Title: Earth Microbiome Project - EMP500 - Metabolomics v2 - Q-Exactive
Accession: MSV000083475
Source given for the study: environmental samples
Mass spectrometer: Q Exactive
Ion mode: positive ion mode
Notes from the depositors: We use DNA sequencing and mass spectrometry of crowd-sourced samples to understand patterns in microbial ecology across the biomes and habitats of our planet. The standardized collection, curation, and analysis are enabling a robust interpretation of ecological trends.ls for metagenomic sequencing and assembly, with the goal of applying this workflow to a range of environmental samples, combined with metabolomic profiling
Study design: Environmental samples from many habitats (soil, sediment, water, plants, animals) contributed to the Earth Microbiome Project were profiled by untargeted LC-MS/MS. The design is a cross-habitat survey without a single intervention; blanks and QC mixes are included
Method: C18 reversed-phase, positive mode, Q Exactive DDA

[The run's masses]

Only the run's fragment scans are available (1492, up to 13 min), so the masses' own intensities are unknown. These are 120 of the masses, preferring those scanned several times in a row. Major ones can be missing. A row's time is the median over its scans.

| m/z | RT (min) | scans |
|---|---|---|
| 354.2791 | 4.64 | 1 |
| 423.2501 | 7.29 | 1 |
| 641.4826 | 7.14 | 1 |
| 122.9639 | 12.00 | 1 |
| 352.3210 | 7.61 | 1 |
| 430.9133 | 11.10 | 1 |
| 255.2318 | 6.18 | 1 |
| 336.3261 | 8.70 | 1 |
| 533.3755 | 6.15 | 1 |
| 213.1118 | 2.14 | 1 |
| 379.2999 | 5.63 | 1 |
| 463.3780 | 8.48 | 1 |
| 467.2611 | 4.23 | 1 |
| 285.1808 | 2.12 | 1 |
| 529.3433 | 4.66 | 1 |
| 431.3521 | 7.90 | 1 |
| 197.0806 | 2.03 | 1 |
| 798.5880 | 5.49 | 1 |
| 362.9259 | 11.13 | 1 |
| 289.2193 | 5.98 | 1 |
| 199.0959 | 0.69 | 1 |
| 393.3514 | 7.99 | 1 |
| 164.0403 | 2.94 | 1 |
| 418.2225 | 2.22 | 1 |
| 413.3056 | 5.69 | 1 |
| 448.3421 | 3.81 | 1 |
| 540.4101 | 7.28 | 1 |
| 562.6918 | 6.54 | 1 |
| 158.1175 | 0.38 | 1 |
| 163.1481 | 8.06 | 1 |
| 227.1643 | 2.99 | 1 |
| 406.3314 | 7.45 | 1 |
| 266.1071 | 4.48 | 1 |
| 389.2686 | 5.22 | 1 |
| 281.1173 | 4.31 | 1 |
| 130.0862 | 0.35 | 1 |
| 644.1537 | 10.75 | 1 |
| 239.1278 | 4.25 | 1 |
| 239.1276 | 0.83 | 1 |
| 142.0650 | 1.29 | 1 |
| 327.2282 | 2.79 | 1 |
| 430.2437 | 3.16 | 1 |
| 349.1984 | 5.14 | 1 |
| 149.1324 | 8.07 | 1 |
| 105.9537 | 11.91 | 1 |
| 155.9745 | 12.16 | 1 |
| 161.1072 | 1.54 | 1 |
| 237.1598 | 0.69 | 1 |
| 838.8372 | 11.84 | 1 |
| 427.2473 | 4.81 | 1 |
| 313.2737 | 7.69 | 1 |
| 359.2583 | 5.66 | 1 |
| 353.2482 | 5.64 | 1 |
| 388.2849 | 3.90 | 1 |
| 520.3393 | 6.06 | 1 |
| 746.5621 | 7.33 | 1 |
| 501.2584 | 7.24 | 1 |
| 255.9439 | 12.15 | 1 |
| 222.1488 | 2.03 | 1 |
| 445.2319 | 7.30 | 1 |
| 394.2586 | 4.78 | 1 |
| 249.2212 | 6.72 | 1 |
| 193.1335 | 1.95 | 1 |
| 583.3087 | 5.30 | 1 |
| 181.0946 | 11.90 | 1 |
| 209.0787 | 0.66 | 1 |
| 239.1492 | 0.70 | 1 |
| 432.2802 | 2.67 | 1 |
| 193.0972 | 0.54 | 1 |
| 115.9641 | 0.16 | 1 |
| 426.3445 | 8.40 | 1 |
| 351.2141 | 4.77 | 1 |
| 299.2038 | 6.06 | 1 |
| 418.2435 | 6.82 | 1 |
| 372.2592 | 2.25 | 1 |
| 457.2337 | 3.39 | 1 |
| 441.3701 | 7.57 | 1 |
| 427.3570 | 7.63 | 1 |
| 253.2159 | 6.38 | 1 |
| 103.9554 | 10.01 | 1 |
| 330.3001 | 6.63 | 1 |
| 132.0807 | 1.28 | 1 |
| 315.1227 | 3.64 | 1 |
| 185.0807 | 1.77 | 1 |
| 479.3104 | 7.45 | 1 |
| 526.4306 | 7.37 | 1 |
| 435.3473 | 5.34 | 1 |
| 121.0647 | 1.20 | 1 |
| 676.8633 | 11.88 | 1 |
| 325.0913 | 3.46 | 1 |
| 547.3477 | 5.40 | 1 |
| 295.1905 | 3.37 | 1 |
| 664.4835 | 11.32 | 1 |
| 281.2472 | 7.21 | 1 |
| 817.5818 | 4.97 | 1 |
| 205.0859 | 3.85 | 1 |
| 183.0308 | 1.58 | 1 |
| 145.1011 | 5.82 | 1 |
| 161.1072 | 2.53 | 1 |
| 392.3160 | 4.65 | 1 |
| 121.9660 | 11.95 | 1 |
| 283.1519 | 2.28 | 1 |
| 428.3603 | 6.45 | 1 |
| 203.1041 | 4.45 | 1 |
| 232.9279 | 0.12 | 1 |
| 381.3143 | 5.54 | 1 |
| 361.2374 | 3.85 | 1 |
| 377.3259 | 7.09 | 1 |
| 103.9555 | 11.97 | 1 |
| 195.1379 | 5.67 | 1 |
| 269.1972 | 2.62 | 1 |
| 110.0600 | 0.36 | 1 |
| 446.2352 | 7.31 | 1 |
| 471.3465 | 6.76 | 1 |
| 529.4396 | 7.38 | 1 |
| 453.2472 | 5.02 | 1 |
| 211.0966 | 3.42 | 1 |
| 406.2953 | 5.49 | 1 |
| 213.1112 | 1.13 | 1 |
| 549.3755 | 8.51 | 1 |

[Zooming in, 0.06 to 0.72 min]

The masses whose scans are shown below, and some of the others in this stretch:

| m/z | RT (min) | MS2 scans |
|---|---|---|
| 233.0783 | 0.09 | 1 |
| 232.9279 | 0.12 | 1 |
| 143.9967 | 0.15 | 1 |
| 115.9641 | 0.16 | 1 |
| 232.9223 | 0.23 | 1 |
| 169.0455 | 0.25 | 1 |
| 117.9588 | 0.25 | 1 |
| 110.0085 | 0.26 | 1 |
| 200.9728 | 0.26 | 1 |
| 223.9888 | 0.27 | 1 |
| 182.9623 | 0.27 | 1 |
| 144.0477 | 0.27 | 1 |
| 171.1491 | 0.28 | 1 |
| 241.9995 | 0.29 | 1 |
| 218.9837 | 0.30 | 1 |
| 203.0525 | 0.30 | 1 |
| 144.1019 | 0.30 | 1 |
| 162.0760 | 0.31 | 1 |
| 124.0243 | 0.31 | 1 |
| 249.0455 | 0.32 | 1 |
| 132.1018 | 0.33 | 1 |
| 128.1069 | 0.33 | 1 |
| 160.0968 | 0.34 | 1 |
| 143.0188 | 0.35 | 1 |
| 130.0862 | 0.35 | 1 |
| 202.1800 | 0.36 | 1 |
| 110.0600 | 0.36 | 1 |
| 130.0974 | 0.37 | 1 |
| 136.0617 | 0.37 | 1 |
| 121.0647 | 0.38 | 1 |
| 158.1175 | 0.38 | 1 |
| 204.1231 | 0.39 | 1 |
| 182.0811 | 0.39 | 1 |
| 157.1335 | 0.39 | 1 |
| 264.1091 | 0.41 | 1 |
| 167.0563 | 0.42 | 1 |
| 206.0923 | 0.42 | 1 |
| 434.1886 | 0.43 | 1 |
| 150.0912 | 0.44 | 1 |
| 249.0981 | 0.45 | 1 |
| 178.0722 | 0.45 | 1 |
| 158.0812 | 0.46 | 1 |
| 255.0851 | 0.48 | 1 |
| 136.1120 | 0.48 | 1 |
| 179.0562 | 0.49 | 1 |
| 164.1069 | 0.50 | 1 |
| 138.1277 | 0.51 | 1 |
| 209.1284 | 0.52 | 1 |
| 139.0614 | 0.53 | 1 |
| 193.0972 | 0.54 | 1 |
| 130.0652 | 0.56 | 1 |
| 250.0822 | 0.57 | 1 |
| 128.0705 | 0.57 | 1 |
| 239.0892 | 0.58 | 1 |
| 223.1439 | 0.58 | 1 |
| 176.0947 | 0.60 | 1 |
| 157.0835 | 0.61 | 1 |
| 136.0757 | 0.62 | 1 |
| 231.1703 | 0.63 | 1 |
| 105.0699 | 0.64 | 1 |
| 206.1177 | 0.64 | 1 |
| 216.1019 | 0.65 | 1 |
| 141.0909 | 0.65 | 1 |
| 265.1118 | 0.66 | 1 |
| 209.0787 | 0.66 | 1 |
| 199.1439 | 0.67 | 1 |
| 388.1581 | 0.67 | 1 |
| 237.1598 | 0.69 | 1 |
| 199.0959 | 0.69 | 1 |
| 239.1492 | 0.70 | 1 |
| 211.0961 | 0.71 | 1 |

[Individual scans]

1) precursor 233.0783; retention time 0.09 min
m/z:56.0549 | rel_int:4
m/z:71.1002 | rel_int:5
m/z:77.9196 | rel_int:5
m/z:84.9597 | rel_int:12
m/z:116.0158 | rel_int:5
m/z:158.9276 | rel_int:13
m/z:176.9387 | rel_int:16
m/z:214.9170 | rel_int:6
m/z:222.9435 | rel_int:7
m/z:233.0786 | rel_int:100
Likely inorganic or metal-containing ion. A better scan would help confirm this.

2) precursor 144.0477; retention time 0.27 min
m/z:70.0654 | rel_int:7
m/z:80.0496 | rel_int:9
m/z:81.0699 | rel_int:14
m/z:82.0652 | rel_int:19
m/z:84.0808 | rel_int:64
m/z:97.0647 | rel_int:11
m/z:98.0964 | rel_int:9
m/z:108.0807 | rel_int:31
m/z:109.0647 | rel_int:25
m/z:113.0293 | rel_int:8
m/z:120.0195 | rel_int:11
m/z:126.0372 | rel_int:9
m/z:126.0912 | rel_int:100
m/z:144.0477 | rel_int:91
C6H10NOS+; most likely C6H9NOS as [M+H]+. No structure assigned.

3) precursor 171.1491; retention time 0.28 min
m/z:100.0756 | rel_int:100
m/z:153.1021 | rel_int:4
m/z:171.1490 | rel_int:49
C9H19N2O+; most likely C9H18N2O as [M+H]+. No structure assigned.
Possible structures for C9H18N2O [M+H]+ (probability): N-(3-pyrrolidin-1-ylpropyl)acetamide, CC(=O)NCCCN1CCCC1 (in silico): 0.11 | none of these: 0.89

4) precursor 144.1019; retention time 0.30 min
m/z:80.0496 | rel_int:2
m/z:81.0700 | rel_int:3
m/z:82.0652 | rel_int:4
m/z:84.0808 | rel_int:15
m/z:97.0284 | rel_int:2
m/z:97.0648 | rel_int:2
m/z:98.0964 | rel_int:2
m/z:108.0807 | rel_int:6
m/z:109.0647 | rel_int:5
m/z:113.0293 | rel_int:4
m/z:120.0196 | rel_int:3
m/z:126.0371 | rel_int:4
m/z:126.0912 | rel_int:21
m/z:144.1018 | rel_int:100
Composition C7H14NO2+; not identified further.

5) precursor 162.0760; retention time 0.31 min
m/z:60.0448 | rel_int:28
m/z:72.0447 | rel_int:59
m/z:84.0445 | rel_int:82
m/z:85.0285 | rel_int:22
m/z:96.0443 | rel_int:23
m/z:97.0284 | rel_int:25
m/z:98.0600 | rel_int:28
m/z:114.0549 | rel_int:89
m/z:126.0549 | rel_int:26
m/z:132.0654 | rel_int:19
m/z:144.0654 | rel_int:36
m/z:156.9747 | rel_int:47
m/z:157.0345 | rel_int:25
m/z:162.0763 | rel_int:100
Composition C6H12NO4+; not identified further.

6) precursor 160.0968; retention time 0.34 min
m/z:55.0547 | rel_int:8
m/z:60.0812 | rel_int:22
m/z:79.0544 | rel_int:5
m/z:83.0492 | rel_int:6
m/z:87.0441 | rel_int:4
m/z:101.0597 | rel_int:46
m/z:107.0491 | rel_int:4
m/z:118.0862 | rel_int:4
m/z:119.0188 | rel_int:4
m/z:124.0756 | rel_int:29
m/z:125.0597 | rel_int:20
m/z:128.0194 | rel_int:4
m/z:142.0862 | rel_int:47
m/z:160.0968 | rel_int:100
C7H14NO3+; most likely C7H13NO3 as [M+H]+. No structure assigned.

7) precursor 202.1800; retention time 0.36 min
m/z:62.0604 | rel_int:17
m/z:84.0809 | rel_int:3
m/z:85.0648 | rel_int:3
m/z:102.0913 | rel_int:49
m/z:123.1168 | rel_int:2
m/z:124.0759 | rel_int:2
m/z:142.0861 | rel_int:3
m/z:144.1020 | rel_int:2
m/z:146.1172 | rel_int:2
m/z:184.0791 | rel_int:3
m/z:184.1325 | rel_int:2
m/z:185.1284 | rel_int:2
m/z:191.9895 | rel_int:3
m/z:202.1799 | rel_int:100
[M+H]+ of C11H23NO2. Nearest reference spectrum 4-Hydroxy-1-(2-hydroxyethyl)-2,2,6,6-tetramethylpiperidine, CC1(C)CC(O)CC(C)(C)N1CCO; the fit is partial, so an isomer is as likely.

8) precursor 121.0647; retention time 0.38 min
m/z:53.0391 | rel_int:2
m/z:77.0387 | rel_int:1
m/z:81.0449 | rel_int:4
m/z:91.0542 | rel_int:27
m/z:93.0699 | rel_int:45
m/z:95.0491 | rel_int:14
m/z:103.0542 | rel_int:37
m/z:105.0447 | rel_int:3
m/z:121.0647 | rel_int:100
Composition C8H9O+; not identified further.

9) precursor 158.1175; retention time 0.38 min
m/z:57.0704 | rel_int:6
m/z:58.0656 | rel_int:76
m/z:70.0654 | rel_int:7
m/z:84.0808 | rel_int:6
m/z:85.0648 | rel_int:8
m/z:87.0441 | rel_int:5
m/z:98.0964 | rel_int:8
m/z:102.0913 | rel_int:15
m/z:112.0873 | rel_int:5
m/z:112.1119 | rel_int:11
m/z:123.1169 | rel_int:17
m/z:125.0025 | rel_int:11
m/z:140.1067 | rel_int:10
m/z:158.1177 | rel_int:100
Composition C8H16NO2+; not identified further.

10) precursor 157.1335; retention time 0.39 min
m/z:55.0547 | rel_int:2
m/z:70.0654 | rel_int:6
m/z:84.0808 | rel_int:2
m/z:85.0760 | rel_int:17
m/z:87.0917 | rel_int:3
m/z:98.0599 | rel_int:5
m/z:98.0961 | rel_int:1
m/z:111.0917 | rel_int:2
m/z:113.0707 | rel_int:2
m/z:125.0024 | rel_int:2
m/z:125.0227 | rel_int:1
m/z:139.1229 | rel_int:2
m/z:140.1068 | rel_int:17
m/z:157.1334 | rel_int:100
C8H17N2O+; most likely C8H16N2O as [M+H]+. No structure assigned.

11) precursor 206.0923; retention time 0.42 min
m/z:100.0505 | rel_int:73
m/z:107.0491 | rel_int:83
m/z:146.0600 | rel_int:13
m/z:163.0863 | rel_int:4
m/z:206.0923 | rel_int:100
C10H12N3O2+; most likely C10H11N3O2 as [M+H]+. No structure assigned.
Possible structures for C10H11N3O2 [M+H]+ (probability): 4-[2-(5-amino-1,3,4-oxadiazol-2-yl)ethyl]phenol, Nc1nnc(CCc2ccc(O)cc2)o1: 0.09 | 2-[[(3-methyl-1,2,4-oxadiazol-5-yl)amino]methyl]phenol, Cc1noc(NCc2ccccc2O)n1: 0.03 | none of these: 0.88

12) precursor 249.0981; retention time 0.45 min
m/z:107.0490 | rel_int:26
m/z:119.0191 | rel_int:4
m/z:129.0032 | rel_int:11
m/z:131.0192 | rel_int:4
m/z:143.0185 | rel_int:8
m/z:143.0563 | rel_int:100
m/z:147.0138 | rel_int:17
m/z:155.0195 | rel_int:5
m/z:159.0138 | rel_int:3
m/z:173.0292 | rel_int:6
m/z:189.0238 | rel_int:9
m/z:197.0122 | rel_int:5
C11H13N4O3+; most likely C11H12N4O3 as [M+H]+. No structure assigned.

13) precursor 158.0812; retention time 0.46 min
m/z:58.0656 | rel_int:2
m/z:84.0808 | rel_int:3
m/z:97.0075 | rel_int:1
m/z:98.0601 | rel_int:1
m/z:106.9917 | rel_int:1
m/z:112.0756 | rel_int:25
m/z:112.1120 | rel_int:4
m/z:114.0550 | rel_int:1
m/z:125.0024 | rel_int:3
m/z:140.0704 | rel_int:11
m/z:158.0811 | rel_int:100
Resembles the [M+H]+ spectrum of Levetiracetam acid (CCC(C(=O)O)N1CCCC1=O, m/z 172.0968); the precursor differs by -CH2. That gives C7H11NO3 ([M+H]+). Treat the relationship as a lead only.

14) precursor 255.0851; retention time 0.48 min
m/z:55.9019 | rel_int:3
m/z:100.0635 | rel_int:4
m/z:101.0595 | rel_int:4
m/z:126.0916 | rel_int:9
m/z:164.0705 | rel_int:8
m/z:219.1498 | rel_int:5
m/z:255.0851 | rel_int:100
Tentative composition C11H12N4NaO2+. Another ion of the same compound would help confirm this.

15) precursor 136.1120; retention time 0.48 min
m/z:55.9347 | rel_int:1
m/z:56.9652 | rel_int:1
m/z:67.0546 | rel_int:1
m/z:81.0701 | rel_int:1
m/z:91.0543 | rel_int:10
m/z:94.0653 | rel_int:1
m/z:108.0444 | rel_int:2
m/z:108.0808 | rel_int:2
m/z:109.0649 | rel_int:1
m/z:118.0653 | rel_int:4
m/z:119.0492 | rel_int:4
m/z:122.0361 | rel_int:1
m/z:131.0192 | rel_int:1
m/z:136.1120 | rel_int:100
Composition C9H14N+; not identified further.

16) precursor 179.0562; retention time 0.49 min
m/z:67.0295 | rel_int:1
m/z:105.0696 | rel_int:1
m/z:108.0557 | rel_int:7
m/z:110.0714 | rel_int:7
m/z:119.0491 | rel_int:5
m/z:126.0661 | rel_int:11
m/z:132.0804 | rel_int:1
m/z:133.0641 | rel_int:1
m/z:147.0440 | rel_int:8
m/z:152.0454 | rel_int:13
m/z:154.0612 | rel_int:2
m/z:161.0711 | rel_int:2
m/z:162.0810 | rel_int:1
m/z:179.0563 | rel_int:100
Mass differences fit HCN to 152.0454. C7H7N4O2+; most likely C7H6N4O2 as [M+H]+. No structure assigned.

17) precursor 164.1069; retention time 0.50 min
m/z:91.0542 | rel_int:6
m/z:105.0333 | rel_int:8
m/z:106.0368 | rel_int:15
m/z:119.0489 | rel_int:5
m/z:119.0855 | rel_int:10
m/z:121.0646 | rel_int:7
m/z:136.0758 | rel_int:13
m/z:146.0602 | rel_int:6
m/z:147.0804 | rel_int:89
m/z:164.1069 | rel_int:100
Composition C10H14NO+; not identified further.

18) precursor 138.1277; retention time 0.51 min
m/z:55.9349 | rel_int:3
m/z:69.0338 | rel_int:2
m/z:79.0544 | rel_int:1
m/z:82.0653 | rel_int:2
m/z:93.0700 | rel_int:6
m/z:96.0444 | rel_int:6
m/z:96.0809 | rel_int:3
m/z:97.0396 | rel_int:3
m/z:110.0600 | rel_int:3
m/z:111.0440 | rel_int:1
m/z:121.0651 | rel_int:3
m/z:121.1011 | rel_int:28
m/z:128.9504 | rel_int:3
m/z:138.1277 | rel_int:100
Composition C9H16N+; not identified further.

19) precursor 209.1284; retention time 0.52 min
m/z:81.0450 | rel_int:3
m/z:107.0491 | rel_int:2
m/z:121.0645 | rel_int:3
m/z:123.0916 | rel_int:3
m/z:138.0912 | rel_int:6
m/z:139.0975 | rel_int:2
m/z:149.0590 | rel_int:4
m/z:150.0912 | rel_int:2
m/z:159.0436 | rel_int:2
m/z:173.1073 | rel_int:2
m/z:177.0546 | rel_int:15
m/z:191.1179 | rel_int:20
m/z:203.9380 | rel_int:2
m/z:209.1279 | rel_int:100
Composition C11H17N2O2+; not identified further.

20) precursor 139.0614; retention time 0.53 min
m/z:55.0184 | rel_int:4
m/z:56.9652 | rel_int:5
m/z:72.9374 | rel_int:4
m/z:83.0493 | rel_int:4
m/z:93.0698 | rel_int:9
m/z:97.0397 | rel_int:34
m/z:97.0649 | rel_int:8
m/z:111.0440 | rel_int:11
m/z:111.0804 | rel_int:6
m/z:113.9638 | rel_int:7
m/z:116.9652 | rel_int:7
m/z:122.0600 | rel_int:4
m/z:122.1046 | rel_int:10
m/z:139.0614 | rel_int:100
C5H7N4O+; most likely C5H6N4O as [M+H]+. No structure assigned.

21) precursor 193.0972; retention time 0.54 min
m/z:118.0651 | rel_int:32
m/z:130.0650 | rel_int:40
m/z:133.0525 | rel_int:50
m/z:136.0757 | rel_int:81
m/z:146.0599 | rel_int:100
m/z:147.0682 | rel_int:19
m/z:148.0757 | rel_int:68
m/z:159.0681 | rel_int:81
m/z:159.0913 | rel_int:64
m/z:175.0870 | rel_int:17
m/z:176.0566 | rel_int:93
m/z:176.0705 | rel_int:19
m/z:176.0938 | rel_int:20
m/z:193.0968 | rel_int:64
C10H13N2O2+; most likely C10H12N2O2 as [M+H]+. No structure assigned.
Possible structures for C10H12N2O2 [M+H]+ (probability): 3-[2-(hydroxyamino)ethyl]-1H-indol-5-ol, ONCCc1c[nH]c2ccc(O)cc12: 0.45 | 2-(5-hydroperoxy-1H-indol-3-yl)ethanamine, NCCc1c[nH]c2ccc(OO)cc12: 0.10 | none of these: 0.45

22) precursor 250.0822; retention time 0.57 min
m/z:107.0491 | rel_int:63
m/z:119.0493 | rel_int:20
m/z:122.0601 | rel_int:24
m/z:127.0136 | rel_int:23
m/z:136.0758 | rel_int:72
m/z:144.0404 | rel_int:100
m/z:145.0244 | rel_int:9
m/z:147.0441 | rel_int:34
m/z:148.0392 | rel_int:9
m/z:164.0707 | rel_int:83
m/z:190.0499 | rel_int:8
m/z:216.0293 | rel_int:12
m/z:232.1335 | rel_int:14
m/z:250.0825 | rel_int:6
C11H12N3O4+; most likely C11H11N3O4 as [M+H]+. No structure assigned.
Possible structures for C11H11N3O4 [M+H]+ (probability): NC1(Cc2ccc(O)cc2)C(=O)NC(=O)NC1=O (in silico): 0.17 | none of these: 0.83

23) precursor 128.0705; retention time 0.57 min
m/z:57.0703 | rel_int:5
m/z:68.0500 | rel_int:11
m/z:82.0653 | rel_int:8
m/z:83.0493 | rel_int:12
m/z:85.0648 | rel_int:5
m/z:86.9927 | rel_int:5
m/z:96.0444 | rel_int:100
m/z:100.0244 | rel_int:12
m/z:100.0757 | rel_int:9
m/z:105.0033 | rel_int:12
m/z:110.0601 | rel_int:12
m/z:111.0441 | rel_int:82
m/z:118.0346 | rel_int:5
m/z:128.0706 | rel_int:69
Composition C6H10NO2+; not identified further.

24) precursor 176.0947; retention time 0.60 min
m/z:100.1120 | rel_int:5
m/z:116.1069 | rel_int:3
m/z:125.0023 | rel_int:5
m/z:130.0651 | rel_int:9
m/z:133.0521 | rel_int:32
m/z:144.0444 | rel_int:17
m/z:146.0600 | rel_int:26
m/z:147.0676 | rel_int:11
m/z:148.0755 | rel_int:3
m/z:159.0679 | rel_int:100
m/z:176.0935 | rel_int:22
Mass differences fit NH3 to 159.0679. Low-mass fragments fit 130.0651 C9H8N+.

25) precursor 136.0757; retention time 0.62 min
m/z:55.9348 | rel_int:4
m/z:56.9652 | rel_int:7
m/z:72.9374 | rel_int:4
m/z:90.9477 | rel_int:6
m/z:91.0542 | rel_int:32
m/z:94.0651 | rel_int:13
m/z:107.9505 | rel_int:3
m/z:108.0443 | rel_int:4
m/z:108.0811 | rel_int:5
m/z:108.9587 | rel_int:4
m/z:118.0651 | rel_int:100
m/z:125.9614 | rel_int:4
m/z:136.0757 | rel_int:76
Composition C8H10NO+; not identified further.

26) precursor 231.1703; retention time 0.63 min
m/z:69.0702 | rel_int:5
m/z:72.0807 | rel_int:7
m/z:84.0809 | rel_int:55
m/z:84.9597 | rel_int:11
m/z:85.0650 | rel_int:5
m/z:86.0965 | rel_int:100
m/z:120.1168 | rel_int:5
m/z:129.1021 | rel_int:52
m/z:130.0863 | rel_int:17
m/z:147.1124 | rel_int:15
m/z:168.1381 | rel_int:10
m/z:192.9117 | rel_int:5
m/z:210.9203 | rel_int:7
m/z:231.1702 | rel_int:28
C11H23N2O3+; most likely C11H22N2O3 as [M+H]+. No structure assigned. Likely class: Carboxylic acids and derivatives.

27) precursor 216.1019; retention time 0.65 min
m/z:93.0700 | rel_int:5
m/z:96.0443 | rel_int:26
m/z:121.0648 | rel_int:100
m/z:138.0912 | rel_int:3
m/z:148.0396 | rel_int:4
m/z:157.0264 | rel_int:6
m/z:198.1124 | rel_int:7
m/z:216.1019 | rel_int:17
C13H14NO2+; most likely C13H13NO2 as [M+H]+. No structure assigned.

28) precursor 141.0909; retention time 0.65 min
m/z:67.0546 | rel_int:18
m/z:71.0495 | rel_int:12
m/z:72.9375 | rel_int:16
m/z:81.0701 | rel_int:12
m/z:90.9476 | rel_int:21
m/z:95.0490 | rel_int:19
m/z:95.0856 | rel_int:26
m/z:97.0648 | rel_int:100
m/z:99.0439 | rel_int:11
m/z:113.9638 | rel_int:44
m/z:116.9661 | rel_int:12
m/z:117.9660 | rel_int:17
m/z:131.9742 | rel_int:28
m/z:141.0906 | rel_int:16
Composition C8H13O2+; not identified further.

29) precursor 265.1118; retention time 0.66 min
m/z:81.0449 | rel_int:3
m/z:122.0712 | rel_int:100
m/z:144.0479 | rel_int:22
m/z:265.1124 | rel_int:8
Composition C12H17N4OS+; not identified further. Likely class: Diazines.

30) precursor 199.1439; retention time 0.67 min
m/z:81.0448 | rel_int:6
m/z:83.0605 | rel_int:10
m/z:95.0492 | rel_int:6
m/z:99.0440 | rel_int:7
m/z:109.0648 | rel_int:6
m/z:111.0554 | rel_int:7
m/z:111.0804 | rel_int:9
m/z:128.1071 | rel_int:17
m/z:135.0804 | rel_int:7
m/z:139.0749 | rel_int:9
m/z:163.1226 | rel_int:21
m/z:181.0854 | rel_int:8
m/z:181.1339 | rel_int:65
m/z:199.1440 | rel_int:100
Composition C10H19N2O2+; not identified further.

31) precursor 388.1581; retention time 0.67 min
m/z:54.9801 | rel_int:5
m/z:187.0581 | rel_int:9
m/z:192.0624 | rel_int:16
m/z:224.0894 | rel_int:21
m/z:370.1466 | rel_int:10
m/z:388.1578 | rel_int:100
Composition C15H27NNaO9+; not identified further.

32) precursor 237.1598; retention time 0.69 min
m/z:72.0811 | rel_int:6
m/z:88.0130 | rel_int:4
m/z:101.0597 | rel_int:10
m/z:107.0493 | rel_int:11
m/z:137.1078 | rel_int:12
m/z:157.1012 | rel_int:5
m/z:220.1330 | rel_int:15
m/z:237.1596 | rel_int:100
Tentative composition C13H21N2O2+.
Possible structures for C13H20N2O2 [M+H]+ (probability): N-(4-aminobutyl)-3-(4-hydroxyphenyl)propanimidic acid, NCCCCNC(=O)CCc1ccc(O)cc1: 0.43 | NCCCCCNC(=O)Cc1ccc(O)cc1 (in silico): 0.05 | NCCCCNC(=O)CCc1cccc(O)c1 (in silico): 0.03 | none of these: 0.49

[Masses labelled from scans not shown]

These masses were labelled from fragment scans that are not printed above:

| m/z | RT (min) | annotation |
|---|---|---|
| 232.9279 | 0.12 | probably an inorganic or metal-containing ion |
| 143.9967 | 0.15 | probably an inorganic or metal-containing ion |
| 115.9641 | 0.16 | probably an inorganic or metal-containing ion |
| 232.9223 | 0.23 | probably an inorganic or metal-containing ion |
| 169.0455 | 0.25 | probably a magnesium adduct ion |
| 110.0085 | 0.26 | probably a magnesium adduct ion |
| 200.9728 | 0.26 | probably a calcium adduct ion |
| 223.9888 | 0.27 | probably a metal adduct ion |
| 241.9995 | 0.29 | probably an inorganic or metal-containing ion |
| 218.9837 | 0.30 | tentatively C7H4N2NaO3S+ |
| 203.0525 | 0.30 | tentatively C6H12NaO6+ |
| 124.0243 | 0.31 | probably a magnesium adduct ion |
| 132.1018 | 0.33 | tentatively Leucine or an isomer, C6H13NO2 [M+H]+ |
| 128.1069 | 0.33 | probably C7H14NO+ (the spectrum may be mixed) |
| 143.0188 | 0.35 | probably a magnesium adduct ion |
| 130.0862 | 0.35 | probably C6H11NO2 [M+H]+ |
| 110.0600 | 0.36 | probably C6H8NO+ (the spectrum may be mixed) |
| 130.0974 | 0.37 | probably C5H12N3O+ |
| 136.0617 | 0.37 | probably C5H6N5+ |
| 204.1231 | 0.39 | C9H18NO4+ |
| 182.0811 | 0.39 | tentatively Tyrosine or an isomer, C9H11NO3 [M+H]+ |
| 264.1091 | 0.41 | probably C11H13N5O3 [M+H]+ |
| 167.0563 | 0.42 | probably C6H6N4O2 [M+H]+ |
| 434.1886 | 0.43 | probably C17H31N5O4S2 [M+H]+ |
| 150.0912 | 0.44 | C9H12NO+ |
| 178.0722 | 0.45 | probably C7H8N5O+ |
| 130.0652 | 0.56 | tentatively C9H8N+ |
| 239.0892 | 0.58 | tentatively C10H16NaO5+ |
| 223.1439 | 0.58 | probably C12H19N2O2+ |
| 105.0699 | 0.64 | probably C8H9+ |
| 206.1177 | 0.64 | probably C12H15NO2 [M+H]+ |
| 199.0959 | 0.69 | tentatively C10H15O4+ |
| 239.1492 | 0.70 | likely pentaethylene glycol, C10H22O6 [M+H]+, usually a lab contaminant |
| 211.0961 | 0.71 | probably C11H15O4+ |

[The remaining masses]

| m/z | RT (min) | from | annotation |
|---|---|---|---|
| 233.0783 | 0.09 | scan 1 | probably an inorganic or metal-containing ion |
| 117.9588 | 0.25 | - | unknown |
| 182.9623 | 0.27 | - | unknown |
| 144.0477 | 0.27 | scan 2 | probably C6H9NOS [M+H]+ |
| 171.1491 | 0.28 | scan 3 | probably C9H18N2O [M+H]+ |
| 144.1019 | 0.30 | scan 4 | C7H14NO2+ |
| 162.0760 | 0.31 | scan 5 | C6H12NO4+ |
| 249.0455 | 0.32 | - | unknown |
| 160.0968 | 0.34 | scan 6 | probably C7H13NO3 [M+H]+ |
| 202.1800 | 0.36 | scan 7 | tentatively 4-Hydroxy-1-(2-hydroxyethyl)-2,2,6,6-tetramethylpiperidine or an isomer, C11H23NO2 [M+H]+, usually a lab contaminant |
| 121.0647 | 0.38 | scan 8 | C8H9O+ |
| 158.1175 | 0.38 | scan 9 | C8H16NO2+ |
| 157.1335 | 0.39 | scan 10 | probably C8H16N2O [M+H]+ |
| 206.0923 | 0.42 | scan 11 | probably C10H11N3O2 [M+H]+ |
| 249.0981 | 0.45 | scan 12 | probably C11H12N4O3 [M+H]+ |
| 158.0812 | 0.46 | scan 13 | probably C7H11NO3 [M+H]+ |
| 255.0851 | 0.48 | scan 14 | tentatively C11H12N4NaO2+ |
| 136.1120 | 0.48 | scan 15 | C9H14N+ |
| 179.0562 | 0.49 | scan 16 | probably C7H6N4O2 [M+H]+ |
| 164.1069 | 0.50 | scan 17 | C10H14NO+ |
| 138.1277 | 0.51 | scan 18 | C9H16N+ |
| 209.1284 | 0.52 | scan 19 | C11H17N2O2+ |
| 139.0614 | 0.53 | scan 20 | probably C5H6N4O [M+H]+ |
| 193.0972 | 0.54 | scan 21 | probably C10H12N2O2 [M+H]+ |
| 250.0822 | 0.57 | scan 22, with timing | probably C11H11N3O4 [M+H]+, though it may just be [M+2Na-H]+ of the molecule that gives 206.1177 (C12H15NO2) |
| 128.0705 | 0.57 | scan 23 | C6H10NO2+ |
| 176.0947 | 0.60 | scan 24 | unknown |
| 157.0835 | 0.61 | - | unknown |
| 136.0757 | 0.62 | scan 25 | C8H10NO+ |
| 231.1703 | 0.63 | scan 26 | probably C11H22N2O3 [M+H]+ |
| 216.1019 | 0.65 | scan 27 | probably C13H13NO2 [M+H]+ |
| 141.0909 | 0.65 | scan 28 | C8H13O2+ |
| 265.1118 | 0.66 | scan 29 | C12H17N4OS+ |
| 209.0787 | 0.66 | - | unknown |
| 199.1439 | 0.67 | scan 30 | C10H19N2O2+ |
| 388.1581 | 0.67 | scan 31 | C15H27NNaO9+ |
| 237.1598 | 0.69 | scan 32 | tentatively C13H21N2O2+ |